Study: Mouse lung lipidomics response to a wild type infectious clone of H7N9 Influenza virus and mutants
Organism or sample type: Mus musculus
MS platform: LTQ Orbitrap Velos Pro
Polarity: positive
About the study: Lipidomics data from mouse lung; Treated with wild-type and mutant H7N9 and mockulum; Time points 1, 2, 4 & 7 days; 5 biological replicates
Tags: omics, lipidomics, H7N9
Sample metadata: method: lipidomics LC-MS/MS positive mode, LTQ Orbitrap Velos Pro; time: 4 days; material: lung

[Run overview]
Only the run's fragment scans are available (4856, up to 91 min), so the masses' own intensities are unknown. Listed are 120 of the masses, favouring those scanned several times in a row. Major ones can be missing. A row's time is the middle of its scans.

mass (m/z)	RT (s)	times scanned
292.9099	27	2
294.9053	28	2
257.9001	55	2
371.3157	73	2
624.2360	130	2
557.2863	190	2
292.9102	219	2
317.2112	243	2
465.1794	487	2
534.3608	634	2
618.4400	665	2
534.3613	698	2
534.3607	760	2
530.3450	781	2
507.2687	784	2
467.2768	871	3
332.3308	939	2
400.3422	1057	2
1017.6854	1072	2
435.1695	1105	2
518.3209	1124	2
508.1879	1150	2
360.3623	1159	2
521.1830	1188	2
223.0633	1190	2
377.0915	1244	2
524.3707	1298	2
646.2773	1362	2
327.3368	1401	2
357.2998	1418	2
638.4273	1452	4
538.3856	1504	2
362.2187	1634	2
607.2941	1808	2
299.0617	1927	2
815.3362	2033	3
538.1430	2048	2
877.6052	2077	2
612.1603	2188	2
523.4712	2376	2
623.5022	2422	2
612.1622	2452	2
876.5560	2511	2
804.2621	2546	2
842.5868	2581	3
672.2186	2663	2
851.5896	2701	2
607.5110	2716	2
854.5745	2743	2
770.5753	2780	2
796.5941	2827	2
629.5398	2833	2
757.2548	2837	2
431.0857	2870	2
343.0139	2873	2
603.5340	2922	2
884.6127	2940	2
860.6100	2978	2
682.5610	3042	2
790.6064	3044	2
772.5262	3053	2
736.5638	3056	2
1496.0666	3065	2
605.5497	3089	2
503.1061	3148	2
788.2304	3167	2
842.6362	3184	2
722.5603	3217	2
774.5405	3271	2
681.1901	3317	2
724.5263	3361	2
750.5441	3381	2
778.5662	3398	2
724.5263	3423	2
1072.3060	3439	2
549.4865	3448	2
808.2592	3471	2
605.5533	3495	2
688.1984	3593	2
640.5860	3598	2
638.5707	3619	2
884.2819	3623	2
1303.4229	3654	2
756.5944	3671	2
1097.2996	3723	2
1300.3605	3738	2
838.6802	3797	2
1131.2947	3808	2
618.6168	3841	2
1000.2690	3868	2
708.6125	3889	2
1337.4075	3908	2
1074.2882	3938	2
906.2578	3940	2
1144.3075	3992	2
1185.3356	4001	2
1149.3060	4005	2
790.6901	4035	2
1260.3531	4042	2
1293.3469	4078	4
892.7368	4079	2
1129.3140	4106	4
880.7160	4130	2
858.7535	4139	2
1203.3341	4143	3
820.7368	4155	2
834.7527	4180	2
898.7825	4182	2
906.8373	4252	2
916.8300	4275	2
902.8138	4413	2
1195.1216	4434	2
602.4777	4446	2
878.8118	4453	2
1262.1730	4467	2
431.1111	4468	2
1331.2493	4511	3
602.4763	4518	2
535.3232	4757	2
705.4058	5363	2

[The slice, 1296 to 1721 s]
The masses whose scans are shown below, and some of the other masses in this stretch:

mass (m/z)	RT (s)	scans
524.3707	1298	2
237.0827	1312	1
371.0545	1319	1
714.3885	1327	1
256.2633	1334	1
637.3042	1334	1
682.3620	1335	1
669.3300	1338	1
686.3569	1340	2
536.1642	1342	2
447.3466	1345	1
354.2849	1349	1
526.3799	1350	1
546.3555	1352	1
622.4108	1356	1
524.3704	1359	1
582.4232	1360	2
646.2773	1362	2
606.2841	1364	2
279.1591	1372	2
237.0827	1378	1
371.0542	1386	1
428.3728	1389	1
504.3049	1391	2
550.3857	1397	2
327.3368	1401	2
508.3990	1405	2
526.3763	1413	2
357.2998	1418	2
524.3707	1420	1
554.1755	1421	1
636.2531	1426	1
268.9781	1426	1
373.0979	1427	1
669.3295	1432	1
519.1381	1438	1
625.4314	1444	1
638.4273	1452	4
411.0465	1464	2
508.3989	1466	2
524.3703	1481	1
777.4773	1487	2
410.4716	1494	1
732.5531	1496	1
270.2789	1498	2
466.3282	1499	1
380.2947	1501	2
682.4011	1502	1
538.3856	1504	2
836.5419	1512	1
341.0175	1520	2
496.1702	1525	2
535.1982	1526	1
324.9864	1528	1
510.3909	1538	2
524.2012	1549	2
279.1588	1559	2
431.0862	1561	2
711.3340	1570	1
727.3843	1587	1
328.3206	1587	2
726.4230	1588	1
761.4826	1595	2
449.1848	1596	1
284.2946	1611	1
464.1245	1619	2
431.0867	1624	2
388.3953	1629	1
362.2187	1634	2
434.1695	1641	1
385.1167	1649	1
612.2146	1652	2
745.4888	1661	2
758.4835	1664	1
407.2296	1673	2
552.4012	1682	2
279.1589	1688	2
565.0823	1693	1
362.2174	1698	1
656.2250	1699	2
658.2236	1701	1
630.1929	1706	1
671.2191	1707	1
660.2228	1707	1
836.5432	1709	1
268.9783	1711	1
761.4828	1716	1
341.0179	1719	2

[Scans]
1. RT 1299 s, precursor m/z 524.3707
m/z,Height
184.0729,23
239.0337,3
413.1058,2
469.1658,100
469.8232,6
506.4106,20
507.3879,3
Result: Ion formula C26H55NO7P+; adduct and structure open. Much of the strong signal is not assigned to this ion.

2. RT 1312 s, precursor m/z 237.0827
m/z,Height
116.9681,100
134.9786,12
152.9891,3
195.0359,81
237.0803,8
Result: Reads as inorganic or metal-containing ion. (p = 0.93)

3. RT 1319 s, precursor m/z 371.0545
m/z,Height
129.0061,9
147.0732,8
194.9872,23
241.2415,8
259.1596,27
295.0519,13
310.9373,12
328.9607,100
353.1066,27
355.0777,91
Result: Reads as metal adduct ion. A better scan would help confirm this. (p = 0.73)

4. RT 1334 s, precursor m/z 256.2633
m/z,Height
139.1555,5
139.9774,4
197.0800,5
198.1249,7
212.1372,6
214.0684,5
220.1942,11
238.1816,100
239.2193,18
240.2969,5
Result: Best ion formula, uncertain: C16H34NO+.

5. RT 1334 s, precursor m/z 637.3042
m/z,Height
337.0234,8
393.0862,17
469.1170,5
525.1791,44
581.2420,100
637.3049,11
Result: Precursor loses C4H8 to 581.2420. Tentative formulas, best first: C27H50NaO15+, score 0.51. Top candidate: [M+Na]+ of C27H50O15. If C27H50NaO15+: assigned ions: 581.2420 C23H42NaO15+, 525.1791 C19H34NaO15+, 469.1170 C15H26NaO15+, 393.0862 C11H21O15+. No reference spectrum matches.

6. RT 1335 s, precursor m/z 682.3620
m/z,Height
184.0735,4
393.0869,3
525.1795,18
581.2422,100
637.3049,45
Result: Precursor loses C2H7N to 637.3049. Tentative formulas, best first: C31H56NO15+, score 0.71. If C31H56NO15+: fragments: 637.3049 C29H49O15+, 581.2422 C25H41O15+, 525.1795 C21H33O15+. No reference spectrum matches.

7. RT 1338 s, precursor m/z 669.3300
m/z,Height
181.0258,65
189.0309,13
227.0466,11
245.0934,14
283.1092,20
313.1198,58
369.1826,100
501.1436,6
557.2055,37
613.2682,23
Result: Precursor loses C4H8 to 613.2682. Tentative formulas, best first: C41H46N2NaO5+, score 0.15. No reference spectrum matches.

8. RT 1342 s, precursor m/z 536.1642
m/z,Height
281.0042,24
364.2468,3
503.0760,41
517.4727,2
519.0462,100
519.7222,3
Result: Reads as siloxane background ion. A better scan would help confirm this. (p = 0.93)

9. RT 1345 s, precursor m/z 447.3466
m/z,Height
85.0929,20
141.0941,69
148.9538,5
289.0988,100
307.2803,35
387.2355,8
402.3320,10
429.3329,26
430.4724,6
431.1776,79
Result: Best ion formula, uncertain: C28H47O4+. A better scan would help confirm this. Much of the strong signal is not assigned to this ion.

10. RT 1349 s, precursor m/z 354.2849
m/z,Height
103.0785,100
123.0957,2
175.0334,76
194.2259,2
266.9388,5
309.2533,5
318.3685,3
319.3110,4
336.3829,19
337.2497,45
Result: Reads as siloxane background ion. A better scan would help confirm this. (p = 0.93)

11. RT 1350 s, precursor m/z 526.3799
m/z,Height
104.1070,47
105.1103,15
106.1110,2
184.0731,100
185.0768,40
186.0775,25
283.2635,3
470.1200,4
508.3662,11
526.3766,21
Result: Best ion formula, uncertain: C26H55NO7P+. The selected precursor is its M+2 isotope peak. (p = 0.71)

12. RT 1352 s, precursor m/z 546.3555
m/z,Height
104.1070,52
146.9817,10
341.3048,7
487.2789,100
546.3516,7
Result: Probably LPC 18:0, C26H54NO7P, as [M+Na]+. (p = 0.83).
Peak formulas, by exact mass: 546.3516 C26H54NNaO7P+ (precursor); 487.2789 C23H45NaO7P+ loss of C3H9N; 341.3048 C21H41O3+; 146.9817 C2H5NaO4P+; 104.1070 C5H14NO+

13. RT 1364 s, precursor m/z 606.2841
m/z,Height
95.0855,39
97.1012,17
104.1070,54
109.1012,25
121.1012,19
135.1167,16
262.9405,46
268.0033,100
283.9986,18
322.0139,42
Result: By mass alone: 135.1167 C10H15+, 121.1012 C9H13+, 109.1012 C8H13+, 104.1070 C5H14NO+, 97.1012 C7H13+, 95.0855 C7H11+. Formula: undetermined. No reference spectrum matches.

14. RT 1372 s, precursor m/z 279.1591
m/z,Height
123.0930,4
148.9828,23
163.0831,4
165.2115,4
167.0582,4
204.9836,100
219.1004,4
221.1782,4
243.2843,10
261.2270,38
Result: Ion formula C16H23O4+; adduct and structure open. A better scan would help confirm this. Much of the strong signal is not assigned to this ion.

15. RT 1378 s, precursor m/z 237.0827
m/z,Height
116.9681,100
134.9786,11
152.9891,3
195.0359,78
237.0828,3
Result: Reads as inorganic or metal-containing ion. (p = 0.93)

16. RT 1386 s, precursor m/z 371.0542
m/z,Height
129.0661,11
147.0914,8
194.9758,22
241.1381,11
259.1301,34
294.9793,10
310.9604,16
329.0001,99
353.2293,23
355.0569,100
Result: Reads as metal adduct ion. A better scan would help confirm this. (p = 0.76)

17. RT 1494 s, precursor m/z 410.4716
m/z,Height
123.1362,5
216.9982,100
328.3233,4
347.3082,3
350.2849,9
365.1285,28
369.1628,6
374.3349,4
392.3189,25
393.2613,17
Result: Best ion formula, uncertain: C28H60N+.

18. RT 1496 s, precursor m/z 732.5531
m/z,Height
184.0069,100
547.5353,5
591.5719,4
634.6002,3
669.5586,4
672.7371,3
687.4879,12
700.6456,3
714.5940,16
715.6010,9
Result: Best ion formula, uncertain: C40H79NO8P+. (p = 0.58). Likely class: Glycerophospholipids.
Peak formulas, by exact mass: 591.5719 C39H75O3+

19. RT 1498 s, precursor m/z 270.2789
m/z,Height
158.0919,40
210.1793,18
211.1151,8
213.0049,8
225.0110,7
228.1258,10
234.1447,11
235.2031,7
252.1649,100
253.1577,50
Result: Ion formula C17H36NO+; adduct and structure open. A better scan would help confirm this. Much of the strong signal is not assigned to this ion.

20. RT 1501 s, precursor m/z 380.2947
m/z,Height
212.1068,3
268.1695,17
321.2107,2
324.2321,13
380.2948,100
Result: Ion C26H38NO+, likely [M+H]+ of C26H37NO; structure open. (p = 0.92).
Structure candidates for C26H37NO [M+H]+, most likely first: 0.22 2-phenyl-N-(2,4,6-tritert-butylphenyl)acetamide, CC(C)(C)c1cc(C(C)(C)C)c(NC(=O)Cc2ccccc2)c(C(C)(C)C)c1; 0.04 Cc1ccc(C(=O)Nc2c(C(C)(C)C)cc(C(C)(C)C)cc2C(C)(C)C)cc1 (in silico); 0.74 none of these
Peak formulas, by exact mass: 380.2948 C26H38NO+ (precursor); 324.2321 C22H30NO+ loss of C4H8; 268.1695 C18H22NO+; 212.1068 C14H14NO+

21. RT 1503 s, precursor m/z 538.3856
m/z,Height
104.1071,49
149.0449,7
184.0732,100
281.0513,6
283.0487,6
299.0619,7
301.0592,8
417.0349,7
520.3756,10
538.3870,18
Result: [M+H]+ of LPC 19:0, C27H56NO7P (rule-based lipid annotation).
Peak formulas, by exact mass: 538.3870 C27H57NO7P+ (precursor); 520.3756 C27H55NO6P+ loss of H2O; 184.0732 C5H15NO4P+; 104.1071 C5H14NO+

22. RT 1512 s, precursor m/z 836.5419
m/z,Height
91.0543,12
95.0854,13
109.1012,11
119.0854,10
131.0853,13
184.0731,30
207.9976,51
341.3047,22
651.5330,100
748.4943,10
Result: Fragments are those of a phosphatidylserine. Mass fits PS 40:6, C46H78NO10P, as [M+H]+.
Peak formulas, by exact mass: 748.4943 C42H71NO8P+ loss of C4H8O2; 341.3047 C21H41O3+; 131.0853 C10H11+; 119.0854 C9H11+; 109.1012 C8H13+; 95.0854 C7H11+; 91.0543 C7H7+

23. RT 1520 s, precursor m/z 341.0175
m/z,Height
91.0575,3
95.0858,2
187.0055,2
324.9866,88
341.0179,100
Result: Formula only (level 4): ion C14H14ClN2O2S2+; adduct uncertain.
Peak formulas, by exact mass: 341.0179 C14H14ClN2O2S2+ (precursor); 324.9866 C13H10ClN2O2S2+ loss of CH4

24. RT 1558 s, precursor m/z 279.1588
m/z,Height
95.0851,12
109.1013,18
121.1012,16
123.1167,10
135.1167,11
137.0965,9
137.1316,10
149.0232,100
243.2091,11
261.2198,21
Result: Ion C16H23O4+, likely [M+H]+ of C16H22O4; structure open. (p = 0.99). Likely class: Benzene and substituted derivatives.
Peak formulas, by exact mass: 149.0232 C8H5O3+; 137.1316 C10H17+; 137.0965 C9H13O+; 135.1167 C10H15+; 123.1167 C9H15+; 121.1012 C9H13+; 109.1013 C8H13+; 95.0851 C7H11+

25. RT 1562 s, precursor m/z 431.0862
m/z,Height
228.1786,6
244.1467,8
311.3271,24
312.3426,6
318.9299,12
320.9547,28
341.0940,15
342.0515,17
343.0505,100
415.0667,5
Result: Tentative formulas, best first: C23H15N2O7+, score 0.09. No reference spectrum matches.

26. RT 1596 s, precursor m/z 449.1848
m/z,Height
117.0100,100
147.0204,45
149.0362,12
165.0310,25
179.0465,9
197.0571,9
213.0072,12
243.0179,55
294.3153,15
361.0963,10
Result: Best ion formula, uncertain: C20H35O7P2+. (p = 0.58).
Peak formulas, by exact mass: 361.0963 C15H23O6P2+ loss of C5H12O; 243.0179 C6H13O6P2+; 213.0072 C5H11O5P2+; 179.0465 C6H12O4P+; 165.0310 C5H10O4P+; 149.0362 C5H10O3P+; 147.0204 C5H8O3P+

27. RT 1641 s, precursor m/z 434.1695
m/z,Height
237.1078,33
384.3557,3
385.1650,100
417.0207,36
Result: Best ion formula, uncertain: C22H26F2N3O2S+.

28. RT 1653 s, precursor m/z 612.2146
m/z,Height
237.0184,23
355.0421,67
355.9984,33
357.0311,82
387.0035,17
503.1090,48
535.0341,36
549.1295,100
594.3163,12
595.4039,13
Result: Reads as siloxane background ion. A better scan would help confirm this. (p = 0.93)

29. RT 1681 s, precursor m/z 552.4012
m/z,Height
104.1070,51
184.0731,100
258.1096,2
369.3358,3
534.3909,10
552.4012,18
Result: LPC 20:0, C28H58NO7P, [M+H]+; lysophosphatidylcholine by its class-specific fragments.
Peak formulas, by exact mass: 552.4012 C28H59NO7P+ (precursor); 534.3909 C28H57NO6P+ loss of H2O; 184.0731 C5H15NO4P+; 104.1070 C5H14NO+

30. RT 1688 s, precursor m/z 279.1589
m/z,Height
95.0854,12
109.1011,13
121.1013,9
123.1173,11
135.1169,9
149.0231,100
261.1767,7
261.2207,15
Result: Ion C16H23O4+, likely [M+H]+ of C16H22O4; structure open. (p = 0.98). Likely class: Benzene and substituted derivatives.
Peak formulas, by exact mass: 149.0231 C8H5O3+; 135.1169 C10H15+; 123.1173 C9H15+; 121.1013 C9H13+; 109.1011 C8H13+; 95.0854 C7H11+

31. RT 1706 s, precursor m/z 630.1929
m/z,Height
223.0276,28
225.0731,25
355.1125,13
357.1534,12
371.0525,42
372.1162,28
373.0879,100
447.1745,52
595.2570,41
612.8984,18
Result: Tentative formulas, best first: C38H32NO6S+, score 0.10. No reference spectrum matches.

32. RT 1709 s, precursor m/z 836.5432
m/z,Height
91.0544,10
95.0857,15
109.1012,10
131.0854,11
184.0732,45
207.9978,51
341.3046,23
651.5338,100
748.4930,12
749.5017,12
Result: Lipid: PS 40:6 (C46H78NO10P, [M+H]+).
Peak formulas, by exact mass: 748.4930 C42H71NO8P+ loss of C4H8O2; 341.3046 C21H41O3+; 131.0854 C10H11+; 109.1012 C8H13+; 95.0857 C7H11+; 91.0544 C7H7+

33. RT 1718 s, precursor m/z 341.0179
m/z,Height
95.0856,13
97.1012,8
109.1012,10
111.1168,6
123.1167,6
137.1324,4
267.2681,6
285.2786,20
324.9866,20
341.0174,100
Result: By mass alone: 137.1324 C10H17+, 123.1167 C9H15+, 111.1168 C8H15+, 109.1012 C8H13+, 97.1012 C7H13+, 95.0856 C7H11+. Formula: undetermined. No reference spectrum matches.

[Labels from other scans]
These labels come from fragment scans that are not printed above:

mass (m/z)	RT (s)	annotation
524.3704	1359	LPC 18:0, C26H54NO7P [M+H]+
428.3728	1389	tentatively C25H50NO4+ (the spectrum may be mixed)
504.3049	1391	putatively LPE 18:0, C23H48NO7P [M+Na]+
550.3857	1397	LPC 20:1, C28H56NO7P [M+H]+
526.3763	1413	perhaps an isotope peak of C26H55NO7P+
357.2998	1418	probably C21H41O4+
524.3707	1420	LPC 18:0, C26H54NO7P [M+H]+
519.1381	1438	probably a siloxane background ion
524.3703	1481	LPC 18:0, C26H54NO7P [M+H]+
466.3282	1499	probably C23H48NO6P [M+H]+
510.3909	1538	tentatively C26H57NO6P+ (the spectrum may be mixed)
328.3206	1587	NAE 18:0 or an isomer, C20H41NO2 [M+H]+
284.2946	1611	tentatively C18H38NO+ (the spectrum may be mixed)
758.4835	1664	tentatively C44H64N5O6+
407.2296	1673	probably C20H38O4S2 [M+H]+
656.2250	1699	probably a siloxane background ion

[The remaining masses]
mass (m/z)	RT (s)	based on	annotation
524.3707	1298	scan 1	probably C26H55NO7P+ (the spectrum may be mixed)
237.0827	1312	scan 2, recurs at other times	probably an inorganic or metal-containing ion (perhaps background, or a peak's tail)
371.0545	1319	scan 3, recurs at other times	probably a metal adduct ion (perhaps background, or a peak's tail)
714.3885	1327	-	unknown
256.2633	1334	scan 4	tentatively C16H34NO+
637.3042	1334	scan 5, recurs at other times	unknown (perhaps background, or a peak's tail)
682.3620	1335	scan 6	unknown
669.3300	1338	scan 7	unknown
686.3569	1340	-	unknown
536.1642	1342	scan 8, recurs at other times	probably a siloxane background ion (perhaps background, or a peak's tail)
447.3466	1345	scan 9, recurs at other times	tentatively C28H47O4+ (the spectrum may be mixed) (perhaps background, or a peak's tail)
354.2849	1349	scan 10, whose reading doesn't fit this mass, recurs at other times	unknown (perhaps background, or a peak's tail)
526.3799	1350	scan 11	perhaps an isotope peak of C26H55NO7P+
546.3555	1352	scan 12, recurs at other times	likely LPC 18:0, C26H54NO7P [M+Na]+ (perhaps background, or a peak's tail)
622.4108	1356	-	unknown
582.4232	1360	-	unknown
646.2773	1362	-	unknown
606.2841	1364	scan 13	unknown
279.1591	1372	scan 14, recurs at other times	probably C16H23O4+ (the spectrum may be mixed) (perhaps background, or a peak's tail)
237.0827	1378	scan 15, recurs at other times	probably an inorganic or metal-containing ion (perhaps background, or a peak's tail)
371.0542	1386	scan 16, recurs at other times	probably a metal adduct ion (perhaps background, or a peak's tail)
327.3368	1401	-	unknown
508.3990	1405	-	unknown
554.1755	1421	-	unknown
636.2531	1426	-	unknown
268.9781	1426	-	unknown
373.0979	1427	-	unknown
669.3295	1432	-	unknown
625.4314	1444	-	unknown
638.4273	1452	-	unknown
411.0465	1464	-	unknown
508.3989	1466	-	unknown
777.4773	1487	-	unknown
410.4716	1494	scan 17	tentatively C28H60N+
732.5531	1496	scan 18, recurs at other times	tentatively C40H79NO8P+ (perhaps background, or a peak's tail)
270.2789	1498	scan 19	probably C17H36NO+ (the spectrum may be mixed)
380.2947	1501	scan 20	probably C26H37NO [M+H]+
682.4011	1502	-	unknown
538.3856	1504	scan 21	LPC 19:0, C27H56NO7P [M+H]+
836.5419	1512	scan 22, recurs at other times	PS 40:6, C46H78NO10P [M+H]+ (perhaps background, or a peak's tail)
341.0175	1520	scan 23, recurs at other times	C14H14ClN2O2S2+ (perhaps background, or a peak's tail)
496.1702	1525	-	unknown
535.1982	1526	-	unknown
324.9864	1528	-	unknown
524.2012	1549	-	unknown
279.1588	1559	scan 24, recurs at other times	probably C16H22O4 [M+H]+ (perhaps background, or a peak's tail)
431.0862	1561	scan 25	unknown
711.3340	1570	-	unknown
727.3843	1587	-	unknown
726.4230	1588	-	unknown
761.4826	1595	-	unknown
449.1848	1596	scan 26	tentatively C20H35O7P2+
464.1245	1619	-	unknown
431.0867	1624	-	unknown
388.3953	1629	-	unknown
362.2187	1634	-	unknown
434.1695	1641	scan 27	tentatively C22H26F2N3O2S+
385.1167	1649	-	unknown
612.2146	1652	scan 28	probably a siloxane background ion
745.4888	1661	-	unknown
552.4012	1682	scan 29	LPC 20:0, C28H58NO7P [M+H]+
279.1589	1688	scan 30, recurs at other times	probably C16H22O4 [M+H]+ (perhaps background, or a peak's tail)
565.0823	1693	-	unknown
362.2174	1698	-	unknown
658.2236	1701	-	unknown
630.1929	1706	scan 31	unknown
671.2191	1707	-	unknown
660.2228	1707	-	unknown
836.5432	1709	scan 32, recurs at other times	PS 40:6, C46H78NO10P [M+H]+ (perhaps background, or a peak's tail)
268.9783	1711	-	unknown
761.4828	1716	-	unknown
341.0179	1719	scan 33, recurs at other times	unknown (perhaps background, or a peak's tail)